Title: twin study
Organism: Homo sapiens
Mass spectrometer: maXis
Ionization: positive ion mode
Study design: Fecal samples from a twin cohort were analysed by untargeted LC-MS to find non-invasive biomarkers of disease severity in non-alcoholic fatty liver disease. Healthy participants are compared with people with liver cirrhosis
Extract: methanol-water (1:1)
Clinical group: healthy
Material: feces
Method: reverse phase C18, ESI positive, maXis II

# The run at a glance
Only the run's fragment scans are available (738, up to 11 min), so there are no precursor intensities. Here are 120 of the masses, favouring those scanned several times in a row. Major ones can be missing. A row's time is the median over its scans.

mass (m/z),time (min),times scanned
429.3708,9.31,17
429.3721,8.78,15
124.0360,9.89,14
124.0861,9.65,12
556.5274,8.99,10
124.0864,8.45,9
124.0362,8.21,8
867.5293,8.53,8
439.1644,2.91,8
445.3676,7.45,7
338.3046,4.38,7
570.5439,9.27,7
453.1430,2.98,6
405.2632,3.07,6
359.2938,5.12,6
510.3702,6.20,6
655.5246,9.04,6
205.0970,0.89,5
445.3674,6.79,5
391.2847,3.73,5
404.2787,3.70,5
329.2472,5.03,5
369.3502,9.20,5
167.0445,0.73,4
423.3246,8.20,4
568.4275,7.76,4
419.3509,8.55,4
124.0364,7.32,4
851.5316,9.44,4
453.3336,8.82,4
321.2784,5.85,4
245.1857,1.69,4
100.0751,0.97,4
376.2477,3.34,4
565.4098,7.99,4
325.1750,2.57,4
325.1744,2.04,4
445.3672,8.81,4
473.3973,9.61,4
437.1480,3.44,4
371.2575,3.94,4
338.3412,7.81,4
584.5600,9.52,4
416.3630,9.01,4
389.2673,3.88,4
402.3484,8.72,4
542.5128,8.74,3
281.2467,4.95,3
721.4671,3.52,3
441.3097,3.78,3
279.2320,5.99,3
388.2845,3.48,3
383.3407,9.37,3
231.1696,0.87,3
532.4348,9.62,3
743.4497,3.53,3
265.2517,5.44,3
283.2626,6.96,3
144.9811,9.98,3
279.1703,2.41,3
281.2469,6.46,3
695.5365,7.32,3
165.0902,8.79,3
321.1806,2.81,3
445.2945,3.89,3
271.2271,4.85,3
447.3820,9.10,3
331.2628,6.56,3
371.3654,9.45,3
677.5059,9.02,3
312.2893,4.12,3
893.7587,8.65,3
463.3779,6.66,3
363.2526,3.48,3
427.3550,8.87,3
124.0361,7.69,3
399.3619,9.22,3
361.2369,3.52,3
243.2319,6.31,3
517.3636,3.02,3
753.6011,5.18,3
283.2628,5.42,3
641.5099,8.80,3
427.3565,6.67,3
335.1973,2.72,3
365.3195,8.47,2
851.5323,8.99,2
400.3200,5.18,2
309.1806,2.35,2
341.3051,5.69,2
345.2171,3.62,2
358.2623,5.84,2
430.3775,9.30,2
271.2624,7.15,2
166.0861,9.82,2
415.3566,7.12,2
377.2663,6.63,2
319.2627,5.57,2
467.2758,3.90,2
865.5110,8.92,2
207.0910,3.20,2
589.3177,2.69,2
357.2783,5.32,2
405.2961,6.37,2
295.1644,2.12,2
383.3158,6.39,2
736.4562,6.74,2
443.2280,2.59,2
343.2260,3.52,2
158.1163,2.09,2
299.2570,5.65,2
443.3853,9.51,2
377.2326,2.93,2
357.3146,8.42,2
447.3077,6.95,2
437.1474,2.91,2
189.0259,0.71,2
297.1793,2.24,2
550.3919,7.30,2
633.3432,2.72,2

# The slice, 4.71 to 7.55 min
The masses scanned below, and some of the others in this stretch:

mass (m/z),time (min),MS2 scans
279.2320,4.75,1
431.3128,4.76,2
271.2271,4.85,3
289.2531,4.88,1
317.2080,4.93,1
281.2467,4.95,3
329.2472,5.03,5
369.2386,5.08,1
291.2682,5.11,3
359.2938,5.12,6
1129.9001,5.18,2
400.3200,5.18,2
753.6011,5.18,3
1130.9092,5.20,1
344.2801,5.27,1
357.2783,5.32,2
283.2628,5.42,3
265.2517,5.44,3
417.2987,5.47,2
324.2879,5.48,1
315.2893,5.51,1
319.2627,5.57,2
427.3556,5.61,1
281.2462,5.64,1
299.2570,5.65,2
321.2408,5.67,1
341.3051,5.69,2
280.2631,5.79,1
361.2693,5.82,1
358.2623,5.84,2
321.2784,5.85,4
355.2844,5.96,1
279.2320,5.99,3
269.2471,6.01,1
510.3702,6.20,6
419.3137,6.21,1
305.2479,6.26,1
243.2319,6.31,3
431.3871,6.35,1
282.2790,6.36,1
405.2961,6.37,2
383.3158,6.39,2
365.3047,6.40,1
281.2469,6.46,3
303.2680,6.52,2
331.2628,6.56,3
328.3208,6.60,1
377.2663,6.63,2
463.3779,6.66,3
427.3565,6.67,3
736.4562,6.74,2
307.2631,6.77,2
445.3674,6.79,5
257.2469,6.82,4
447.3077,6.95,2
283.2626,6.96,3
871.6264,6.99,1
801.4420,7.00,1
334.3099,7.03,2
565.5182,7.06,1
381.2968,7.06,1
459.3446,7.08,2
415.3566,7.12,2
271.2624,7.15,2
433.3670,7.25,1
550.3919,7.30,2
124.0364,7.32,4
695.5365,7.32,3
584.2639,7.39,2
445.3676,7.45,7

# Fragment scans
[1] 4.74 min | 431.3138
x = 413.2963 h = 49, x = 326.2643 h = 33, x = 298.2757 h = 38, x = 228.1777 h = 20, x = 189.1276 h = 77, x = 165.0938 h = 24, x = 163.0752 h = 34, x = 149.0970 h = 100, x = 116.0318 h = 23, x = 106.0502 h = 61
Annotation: Best ion formula, uncertain: C22H43N2O6+. A better scan would help confirm this.

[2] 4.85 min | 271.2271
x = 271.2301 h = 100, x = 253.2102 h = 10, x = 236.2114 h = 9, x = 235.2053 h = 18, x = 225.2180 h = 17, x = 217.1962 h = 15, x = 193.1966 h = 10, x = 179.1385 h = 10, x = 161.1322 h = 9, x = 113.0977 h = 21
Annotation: Losses from the precursor: 2 H2O to 235.2053.

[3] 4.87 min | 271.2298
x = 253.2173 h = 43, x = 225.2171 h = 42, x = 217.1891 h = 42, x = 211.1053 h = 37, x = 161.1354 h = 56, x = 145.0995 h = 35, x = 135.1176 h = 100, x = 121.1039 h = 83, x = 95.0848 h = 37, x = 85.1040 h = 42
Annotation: Losses from the precursor: H2O to 253.2173.

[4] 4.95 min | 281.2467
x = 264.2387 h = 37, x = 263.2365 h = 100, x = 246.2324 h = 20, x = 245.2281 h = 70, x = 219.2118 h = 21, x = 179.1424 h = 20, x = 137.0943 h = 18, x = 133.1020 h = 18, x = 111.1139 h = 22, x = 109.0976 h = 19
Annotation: Composition C18H33O2+; not identified further. A better scan would help confirm this.

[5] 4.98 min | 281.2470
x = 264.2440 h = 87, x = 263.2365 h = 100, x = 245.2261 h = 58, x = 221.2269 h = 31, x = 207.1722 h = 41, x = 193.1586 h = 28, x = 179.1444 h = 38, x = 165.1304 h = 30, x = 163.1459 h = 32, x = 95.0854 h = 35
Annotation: Composition C18H33O2+; not identified further.

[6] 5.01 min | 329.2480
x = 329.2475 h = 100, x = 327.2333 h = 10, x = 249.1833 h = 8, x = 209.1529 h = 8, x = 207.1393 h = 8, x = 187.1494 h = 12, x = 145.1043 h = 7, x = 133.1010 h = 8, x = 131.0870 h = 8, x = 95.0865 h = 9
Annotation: Composition C22H33O2+; not identified further. A better scan would help confirm this.

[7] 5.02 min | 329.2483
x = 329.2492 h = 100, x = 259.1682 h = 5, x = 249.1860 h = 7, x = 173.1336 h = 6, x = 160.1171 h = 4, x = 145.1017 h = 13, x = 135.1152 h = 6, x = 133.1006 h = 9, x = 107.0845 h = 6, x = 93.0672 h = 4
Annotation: By mass alone: 133.1006 C10H13+, 107.0845 C8H11+.

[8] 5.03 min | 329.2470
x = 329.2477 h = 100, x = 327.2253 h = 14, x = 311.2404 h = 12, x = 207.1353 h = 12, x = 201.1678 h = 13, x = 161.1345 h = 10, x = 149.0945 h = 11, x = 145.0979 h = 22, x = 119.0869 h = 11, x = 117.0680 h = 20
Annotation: Composition C22H33O2+; not identified further.

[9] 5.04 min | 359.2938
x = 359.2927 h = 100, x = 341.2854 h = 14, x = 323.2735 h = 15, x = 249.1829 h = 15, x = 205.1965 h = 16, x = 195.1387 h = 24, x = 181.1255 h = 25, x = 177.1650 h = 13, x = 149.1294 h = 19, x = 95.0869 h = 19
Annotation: Composition C24H39O2+; not identified further.

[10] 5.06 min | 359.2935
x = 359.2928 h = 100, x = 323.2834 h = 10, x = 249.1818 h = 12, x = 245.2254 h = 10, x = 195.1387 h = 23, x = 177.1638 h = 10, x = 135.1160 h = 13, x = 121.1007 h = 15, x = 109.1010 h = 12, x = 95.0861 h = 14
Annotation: Composition C24H39O2+; not identified further.

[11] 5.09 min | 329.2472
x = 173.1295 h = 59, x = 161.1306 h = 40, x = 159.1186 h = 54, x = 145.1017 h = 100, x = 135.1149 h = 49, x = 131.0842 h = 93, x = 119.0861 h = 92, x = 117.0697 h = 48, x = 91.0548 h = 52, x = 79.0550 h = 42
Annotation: By mass alone: 131.0842 C10H11+, 119.0861 C9H11+, 117.0697 C9H9+, 91.0548 C7H7+.

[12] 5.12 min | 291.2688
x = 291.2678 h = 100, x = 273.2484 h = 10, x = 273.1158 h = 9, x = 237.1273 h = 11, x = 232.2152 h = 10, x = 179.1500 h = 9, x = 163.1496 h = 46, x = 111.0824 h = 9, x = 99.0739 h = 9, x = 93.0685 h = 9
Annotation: Best ion formula, uncertain: C20H35O+. A better scan would help confirm this.

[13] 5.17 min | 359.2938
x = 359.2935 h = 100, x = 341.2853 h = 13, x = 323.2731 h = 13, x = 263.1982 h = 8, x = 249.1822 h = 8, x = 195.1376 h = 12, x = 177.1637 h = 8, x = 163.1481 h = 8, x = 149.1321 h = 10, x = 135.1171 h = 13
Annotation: Tentatively Lithocholic acid, CC(CCC(=O)O)C1CCC2C3CCC4CC(O)CCC4(C)C3CCC12C (C24H40O3, [M+H-H2O]+). (p = 0.52). Likely class: Steroids and steroid derivatives.
Fragment ions:
359.2935: C24H39O2+ precursor
323.2731: C24H35+
263.1982: C17H27O2+
195.1376: C12H19O2+
177.1637: C13H21+
163.1481: C12H19+
149.1321: C11H17+
135.1171: C10H15+
Ranked candidates for C24H40O3 [M+H-H2O]+:
Lithocholic acid, CC(CCC(=O)O)C1CCC2C3CCC4CC(O)CCC4(C)C3CCC12C 0.52
CC(CCC(=O)O)C1CCC2C3CCC4(O)CCCCC4(C)C3CCC12C 0.04
CC(CCC(=O)O)C1CCC2C3CCC4CCCC(O)C4(C)C3CCC12C 0.04
other 0.40

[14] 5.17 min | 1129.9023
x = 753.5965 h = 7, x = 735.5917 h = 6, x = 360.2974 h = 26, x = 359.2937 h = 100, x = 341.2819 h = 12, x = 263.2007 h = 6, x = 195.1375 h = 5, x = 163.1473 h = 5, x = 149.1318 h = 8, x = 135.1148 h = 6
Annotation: By mass alone: 163.1473 C12H19+, 149.1318 C11H17+.

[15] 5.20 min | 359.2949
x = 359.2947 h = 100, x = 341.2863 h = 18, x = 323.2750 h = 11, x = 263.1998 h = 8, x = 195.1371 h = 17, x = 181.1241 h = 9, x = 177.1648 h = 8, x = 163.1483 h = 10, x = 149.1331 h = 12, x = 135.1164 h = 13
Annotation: Tentatively Lithocholic acid, CC(CCC(=O)O)C1CCC2C3CCC4CC(O)CCC4(C)C3CCC12C (C24H40O3, [M+H-H2O]+).

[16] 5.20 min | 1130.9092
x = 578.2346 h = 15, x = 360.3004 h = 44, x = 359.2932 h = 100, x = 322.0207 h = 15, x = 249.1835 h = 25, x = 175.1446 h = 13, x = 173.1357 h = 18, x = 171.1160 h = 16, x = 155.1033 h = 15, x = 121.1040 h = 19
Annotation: Best ion formula, uncertain: C75H120NO6+.

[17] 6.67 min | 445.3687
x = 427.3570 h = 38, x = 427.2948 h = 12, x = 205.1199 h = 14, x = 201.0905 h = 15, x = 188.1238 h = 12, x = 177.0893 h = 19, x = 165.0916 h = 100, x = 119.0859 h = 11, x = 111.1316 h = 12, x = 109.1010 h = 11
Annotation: Best ion formula, uncertain: C29H49O3+.

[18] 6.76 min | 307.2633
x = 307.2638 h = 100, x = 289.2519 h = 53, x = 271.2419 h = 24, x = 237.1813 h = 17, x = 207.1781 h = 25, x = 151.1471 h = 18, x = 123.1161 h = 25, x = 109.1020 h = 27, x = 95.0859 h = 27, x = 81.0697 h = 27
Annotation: Composition C20H35O2+; not identified further.

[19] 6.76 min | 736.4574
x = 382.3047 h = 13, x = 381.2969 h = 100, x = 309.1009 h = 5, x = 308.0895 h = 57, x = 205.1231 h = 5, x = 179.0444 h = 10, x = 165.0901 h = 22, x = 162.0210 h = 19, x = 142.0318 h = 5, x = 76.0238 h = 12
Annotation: Likely formula C39H65N3O8S ([M+H]+, ion C39H66N3O8S+). A better scan would help confirm this. (p = 0.83).
Fragment ions:
382.3047: C21H40N3O3+
179.0444: C8H7N2O3+
165.0901: C10H13O2+
162.0210: C5H8NO3S+
142.0318: C6H8NOS+

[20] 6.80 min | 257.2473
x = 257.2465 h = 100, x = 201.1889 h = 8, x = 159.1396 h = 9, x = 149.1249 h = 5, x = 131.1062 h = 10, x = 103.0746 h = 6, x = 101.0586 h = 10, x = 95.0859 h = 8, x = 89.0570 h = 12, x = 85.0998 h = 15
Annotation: Composition C16H33O2+; not identified further.

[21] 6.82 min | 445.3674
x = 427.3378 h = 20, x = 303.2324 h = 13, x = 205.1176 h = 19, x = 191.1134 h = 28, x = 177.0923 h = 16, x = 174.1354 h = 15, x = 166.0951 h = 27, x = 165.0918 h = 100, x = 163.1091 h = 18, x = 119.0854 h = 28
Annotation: Best ion formula, uncertain: C29H49O3+. Some main peaks are unassigned, so the spectrum may be mixed.

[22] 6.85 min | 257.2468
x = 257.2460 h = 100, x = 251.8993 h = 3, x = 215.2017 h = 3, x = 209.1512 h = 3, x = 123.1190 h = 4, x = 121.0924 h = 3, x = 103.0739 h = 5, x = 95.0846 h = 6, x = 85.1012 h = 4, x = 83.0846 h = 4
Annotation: Best ion formula, uncertain: C16H33O2+.

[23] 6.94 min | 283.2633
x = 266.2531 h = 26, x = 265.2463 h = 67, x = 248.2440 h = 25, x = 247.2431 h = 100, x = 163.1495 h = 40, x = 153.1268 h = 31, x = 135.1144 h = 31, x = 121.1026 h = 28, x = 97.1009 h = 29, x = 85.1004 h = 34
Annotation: Composition C18H35O2+; not identified further. A better scan would help confirm this.

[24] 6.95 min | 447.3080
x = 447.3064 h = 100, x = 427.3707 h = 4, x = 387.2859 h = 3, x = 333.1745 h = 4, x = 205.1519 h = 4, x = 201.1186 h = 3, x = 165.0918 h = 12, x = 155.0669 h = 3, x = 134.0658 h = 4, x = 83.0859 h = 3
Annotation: Losses from the precursor: C2H4O2 to 387.2859. By mass alone: 83.0859 C6H11+.

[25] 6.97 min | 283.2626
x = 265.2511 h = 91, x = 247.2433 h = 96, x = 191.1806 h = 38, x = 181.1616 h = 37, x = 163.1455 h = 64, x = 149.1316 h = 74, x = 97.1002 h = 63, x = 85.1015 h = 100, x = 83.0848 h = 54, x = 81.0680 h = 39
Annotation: Composition C18H35O2+; not identified further. A better scan would help confirm this.

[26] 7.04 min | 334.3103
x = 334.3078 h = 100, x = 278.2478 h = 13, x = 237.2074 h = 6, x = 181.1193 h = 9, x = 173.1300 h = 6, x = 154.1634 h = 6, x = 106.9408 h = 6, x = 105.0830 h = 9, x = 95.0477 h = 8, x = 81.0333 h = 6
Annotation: Best ion formula, uncertain: C22H40NO+.

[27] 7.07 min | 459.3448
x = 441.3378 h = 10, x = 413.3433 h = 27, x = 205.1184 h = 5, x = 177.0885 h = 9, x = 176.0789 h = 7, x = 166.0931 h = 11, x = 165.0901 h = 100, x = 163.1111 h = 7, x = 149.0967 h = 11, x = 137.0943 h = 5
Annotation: Composition C29H47O4+; not identified further. A better scan would help confirm this. (p = 0.97).
Fragment ions:
165.0901: C10H13O2+
163.1111: C11H15O+

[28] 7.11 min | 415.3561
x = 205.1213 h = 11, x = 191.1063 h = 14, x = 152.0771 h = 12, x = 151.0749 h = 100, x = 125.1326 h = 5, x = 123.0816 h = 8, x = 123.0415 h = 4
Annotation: Best ion formula, uncertain: C28H47O2+. A better scan would help confirm this. (p = 0.81).
Fragment ions:
205.1213: C13H17O2+
191.1063: C12H15O2+
151.0749: C9H11O2+
125.1326: C9H17+
Ranked candidates for C28H46O2 [M+H]+:
dehydro-gamma-tocopherol, Cc1c(O)cc2c(c1C)OC(C)(CCCC(C)CCCC(C)CCCC(C)C)C=C2 0.10
CC(=CCCC1(C)CCc2cc(O)c(C)c(C)c2O1)CCCC(C)CCCC(C)C 0.06
CC(C)=CCCC(C)CCCC(C)CCCC1(C)CCc2cc(O)c(C)c(C)c2O1 0.06
CC(=CCCC(C)CCCC1(C)CCc2c(C)c(O)cc(C)c2O1)CCCC(C)C 0.04
CC(=CCCC(C)CCCC1(C)CCc2cc(O)c(C)c(C)c2O1)CCCC(C)C 0.04
other 0.70

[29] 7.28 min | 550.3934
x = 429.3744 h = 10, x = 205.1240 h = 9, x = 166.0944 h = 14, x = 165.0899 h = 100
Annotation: Best ion formula, uncertain: C32H56NO4S+. (p = 0.58).
Fragment ions:
429.3744: C26H53O2S+
205.1240: C10H21O2S+
165.0899: C10H13O2+

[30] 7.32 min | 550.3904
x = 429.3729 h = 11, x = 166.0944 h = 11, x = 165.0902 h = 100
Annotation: Best ion formula, uncertain: C32H56NO4S+. (p = 0.58).
Fragment ions:
165.0902: C10H13O2+

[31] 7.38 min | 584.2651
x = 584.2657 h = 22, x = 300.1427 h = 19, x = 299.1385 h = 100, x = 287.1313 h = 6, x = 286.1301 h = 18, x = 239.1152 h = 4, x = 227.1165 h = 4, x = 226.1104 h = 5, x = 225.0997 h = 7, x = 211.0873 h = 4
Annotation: Best ion formula, uncertain: C30H39ClN5O5+. A better scan would help confirm this. (p = 0.67).
Fragment ions:
584.2657: C30H39ClN5O5+ precursor
239.1152: C9H20ClN2O3+
227.1165: C14H15N2O+
226.1104: C11H17ClN3+
225.0997: C8H18ClN2O3+
211.0873: C12H16ClO+

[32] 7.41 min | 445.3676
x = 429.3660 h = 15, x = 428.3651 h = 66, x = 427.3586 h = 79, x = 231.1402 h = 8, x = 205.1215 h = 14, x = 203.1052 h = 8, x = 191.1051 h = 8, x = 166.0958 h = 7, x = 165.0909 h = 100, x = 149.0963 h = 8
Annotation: Best ion formula, uncertain: C29H49O3+. (p = 0.88). Likely class: Prenol lipids. A better scan would help confirm this.
Fragment ions:
428.3651: C29H48O2+•
205.1215: C13H17O2+
203.1052: C13H15O2+
191.1051: C12H15O2+
165.0909: C10H13O2+
149.0963: C10H13O+
Ranked candidates for C29H48O3 [M+H]+:
CC(C)=CCCC(C)CCCC(C)CCCC(C)(O)CCC1=C(C)C(=O)C(C)=C(C)C1=O 0.08
Cc1c(C)c2c(c(C=O)c1O)CCC(C)(CCCC(C)CCCC(C)CCCC(C)C)O2 0.05
Cc1c(C)c2c(c(C)c1O)CCC(C)(CCCC(C)CCCC(C)CCCC1(C)CO1)O2 (in silico) 0.04
Cc1c(C)c2c(c(C)c1O)CCC(C)(CCCC(C)CCCC(C)CCC1OC1(C)C)O2 (in silico) 0.03
other 0.80

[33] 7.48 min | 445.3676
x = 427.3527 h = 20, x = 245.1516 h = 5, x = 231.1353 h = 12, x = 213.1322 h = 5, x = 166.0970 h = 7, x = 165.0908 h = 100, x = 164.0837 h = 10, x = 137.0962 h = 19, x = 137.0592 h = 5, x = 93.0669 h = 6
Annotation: Composition C29H49O3+; not identified further. A better scan would help confirm this. (p = 0.96).
Fragment ions:
427.3527: C29H47O2+
245.1516: C16H21O2+
165.0908: C10H13O2+
137.0962: C9H13O+
137.0592: C8H9O2+

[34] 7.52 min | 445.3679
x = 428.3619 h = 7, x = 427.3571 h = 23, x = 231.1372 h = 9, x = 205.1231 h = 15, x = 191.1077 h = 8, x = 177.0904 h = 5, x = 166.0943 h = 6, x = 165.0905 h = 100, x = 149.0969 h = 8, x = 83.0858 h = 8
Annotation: Likely formula C29H48O3 ([M+H]+, ion C29H49O3+). (p = 0.72). Likely class: Prenol lipids.
Fragment ions:
427.3571: C29H47O2+
231.1372: C15H19O2+
177.0904: C11H13O2+
165.0905: C10H13O2+
83.0858: C6H11+
Ranked candidates for C29H48O3 [M+H]+:
Cc1c(C)c2c(c(C)c1O)CC(=O)C(C)(CCCC(C)CCCC(C)CCCC(C)C)O2 0.09
Cc1c(C)c2c(c(C)c1O)CCC(C)(CCCC(C)CCCC(C)CCCC1(C)CO1)O2 (in silico) 0.07
Cc1c(C)c2c(c(C)c1O)CCC(C)(CCCC(C)CCCC(C)CCC1OC1(C)C)O2 (in silico) 0.03
other 0.81

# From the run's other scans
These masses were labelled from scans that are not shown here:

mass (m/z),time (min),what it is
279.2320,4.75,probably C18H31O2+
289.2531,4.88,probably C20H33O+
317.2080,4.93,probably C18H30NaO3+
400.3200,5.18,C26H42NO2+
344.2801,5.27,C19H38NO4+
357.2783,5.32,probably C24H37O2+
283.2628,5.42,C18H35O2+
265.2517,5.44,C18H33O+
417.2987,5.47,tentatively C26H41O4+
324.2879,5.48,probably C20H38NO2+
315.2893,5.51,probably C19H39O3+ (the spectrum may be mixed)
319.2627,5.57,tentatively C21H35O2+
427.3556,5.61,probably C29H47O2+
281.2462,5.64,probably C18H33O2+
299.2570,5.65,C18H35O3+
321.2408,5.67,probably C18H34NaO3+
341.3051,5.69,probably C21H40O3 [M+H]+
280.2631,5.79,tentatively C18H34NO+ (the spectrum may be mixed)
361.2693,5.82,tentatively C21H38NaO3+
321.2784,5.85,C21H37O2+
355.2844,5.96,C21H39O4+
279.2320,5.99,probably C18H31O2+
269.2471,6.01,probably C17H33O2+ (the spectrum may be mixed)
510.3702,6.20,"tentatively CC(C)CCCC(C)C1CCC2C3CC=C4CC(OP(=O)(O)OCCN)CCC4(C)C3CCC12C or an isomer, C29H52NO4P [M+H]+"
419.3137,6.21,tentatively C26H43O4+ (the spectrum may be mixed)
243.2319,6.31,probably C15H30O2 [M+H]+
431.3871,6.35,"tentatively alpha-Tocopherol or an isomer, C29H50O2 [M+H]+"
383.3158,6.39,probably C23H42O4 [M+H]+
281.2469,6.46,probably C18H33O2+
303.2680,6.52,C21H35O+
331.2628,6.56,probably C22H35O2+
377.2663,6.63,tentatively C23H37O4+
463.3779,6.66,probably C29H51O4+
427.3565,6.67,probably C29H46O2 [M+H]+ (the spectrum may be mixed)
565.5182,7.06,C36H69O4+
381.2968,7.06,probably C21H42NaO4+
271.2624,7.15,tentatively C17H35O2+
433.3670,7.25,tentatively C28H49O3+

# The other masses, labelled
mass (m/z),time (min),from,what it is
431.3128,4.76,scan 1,tentatively C22H43N2O6+
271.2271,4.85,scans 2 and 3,no label
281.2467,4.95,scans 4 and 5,probably C18H33O2+
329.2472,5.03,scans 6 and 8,probably C22H33O2+
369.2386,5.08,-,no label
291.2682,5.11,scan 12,tentatively C20H35O+
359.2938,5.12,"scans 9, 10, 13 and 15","tentatively Lithocholic acid, C24H40O3 [M+H-H2O]+"
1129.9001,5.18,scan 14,no label
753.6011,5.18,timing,probably [2M+H]+ of the molecule that gives 359.2938 (tentatively Lithocholic acid)
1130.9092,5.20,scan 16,tentatively C75H120NO6+
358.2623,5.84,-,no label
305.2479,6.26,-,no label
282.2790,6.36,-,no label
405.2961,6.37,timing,probably [M+Na]+ of the molecule that gives 383.3158 (C23H42O4)
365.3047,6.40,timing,probably [M+H-H2O]+ of the molecule that gives 383.3158 (C23H42O4)
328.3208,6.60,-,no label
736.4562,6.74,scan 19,probably C39H65N3O8S [M+H]+
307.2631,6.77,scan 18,probably C20H35O2+
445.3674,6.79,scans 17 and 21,tentatively C29H49O3+
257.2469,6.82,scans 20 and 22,probably C16H33O2+
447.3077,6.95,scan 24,no label
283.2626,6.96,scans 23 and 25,probably C18H35O2+
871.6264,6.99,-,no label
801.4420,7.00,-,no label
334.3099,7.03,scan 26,tentatively C22H40NO+
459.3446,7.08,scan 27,probably C29H47O4+
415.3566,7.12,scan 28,tentatively C28H47O2+
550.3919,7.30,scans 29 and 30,tentatively C32H56NO4S+
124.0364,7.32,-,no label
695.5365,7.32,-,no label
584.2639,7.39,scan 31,tentatively C30H39ClN5O5+
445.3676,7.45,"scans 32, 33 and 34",probably C29H48O3 [M+H]+

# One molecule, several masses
- At 5.12 min, 2 masses probably come from one molecule, tentatively Lithocholic acid (C24H40O3): 359.2938 [M+H-H2O]+ and 753.6011 [2M+H]+.
- At 6.39 min, 3 masses probably come from one molecule, C23H42O4: 383.3158 [M+H]+, 405.2961 [M+Na]+ and 365.3047 [M+H-H2O]+.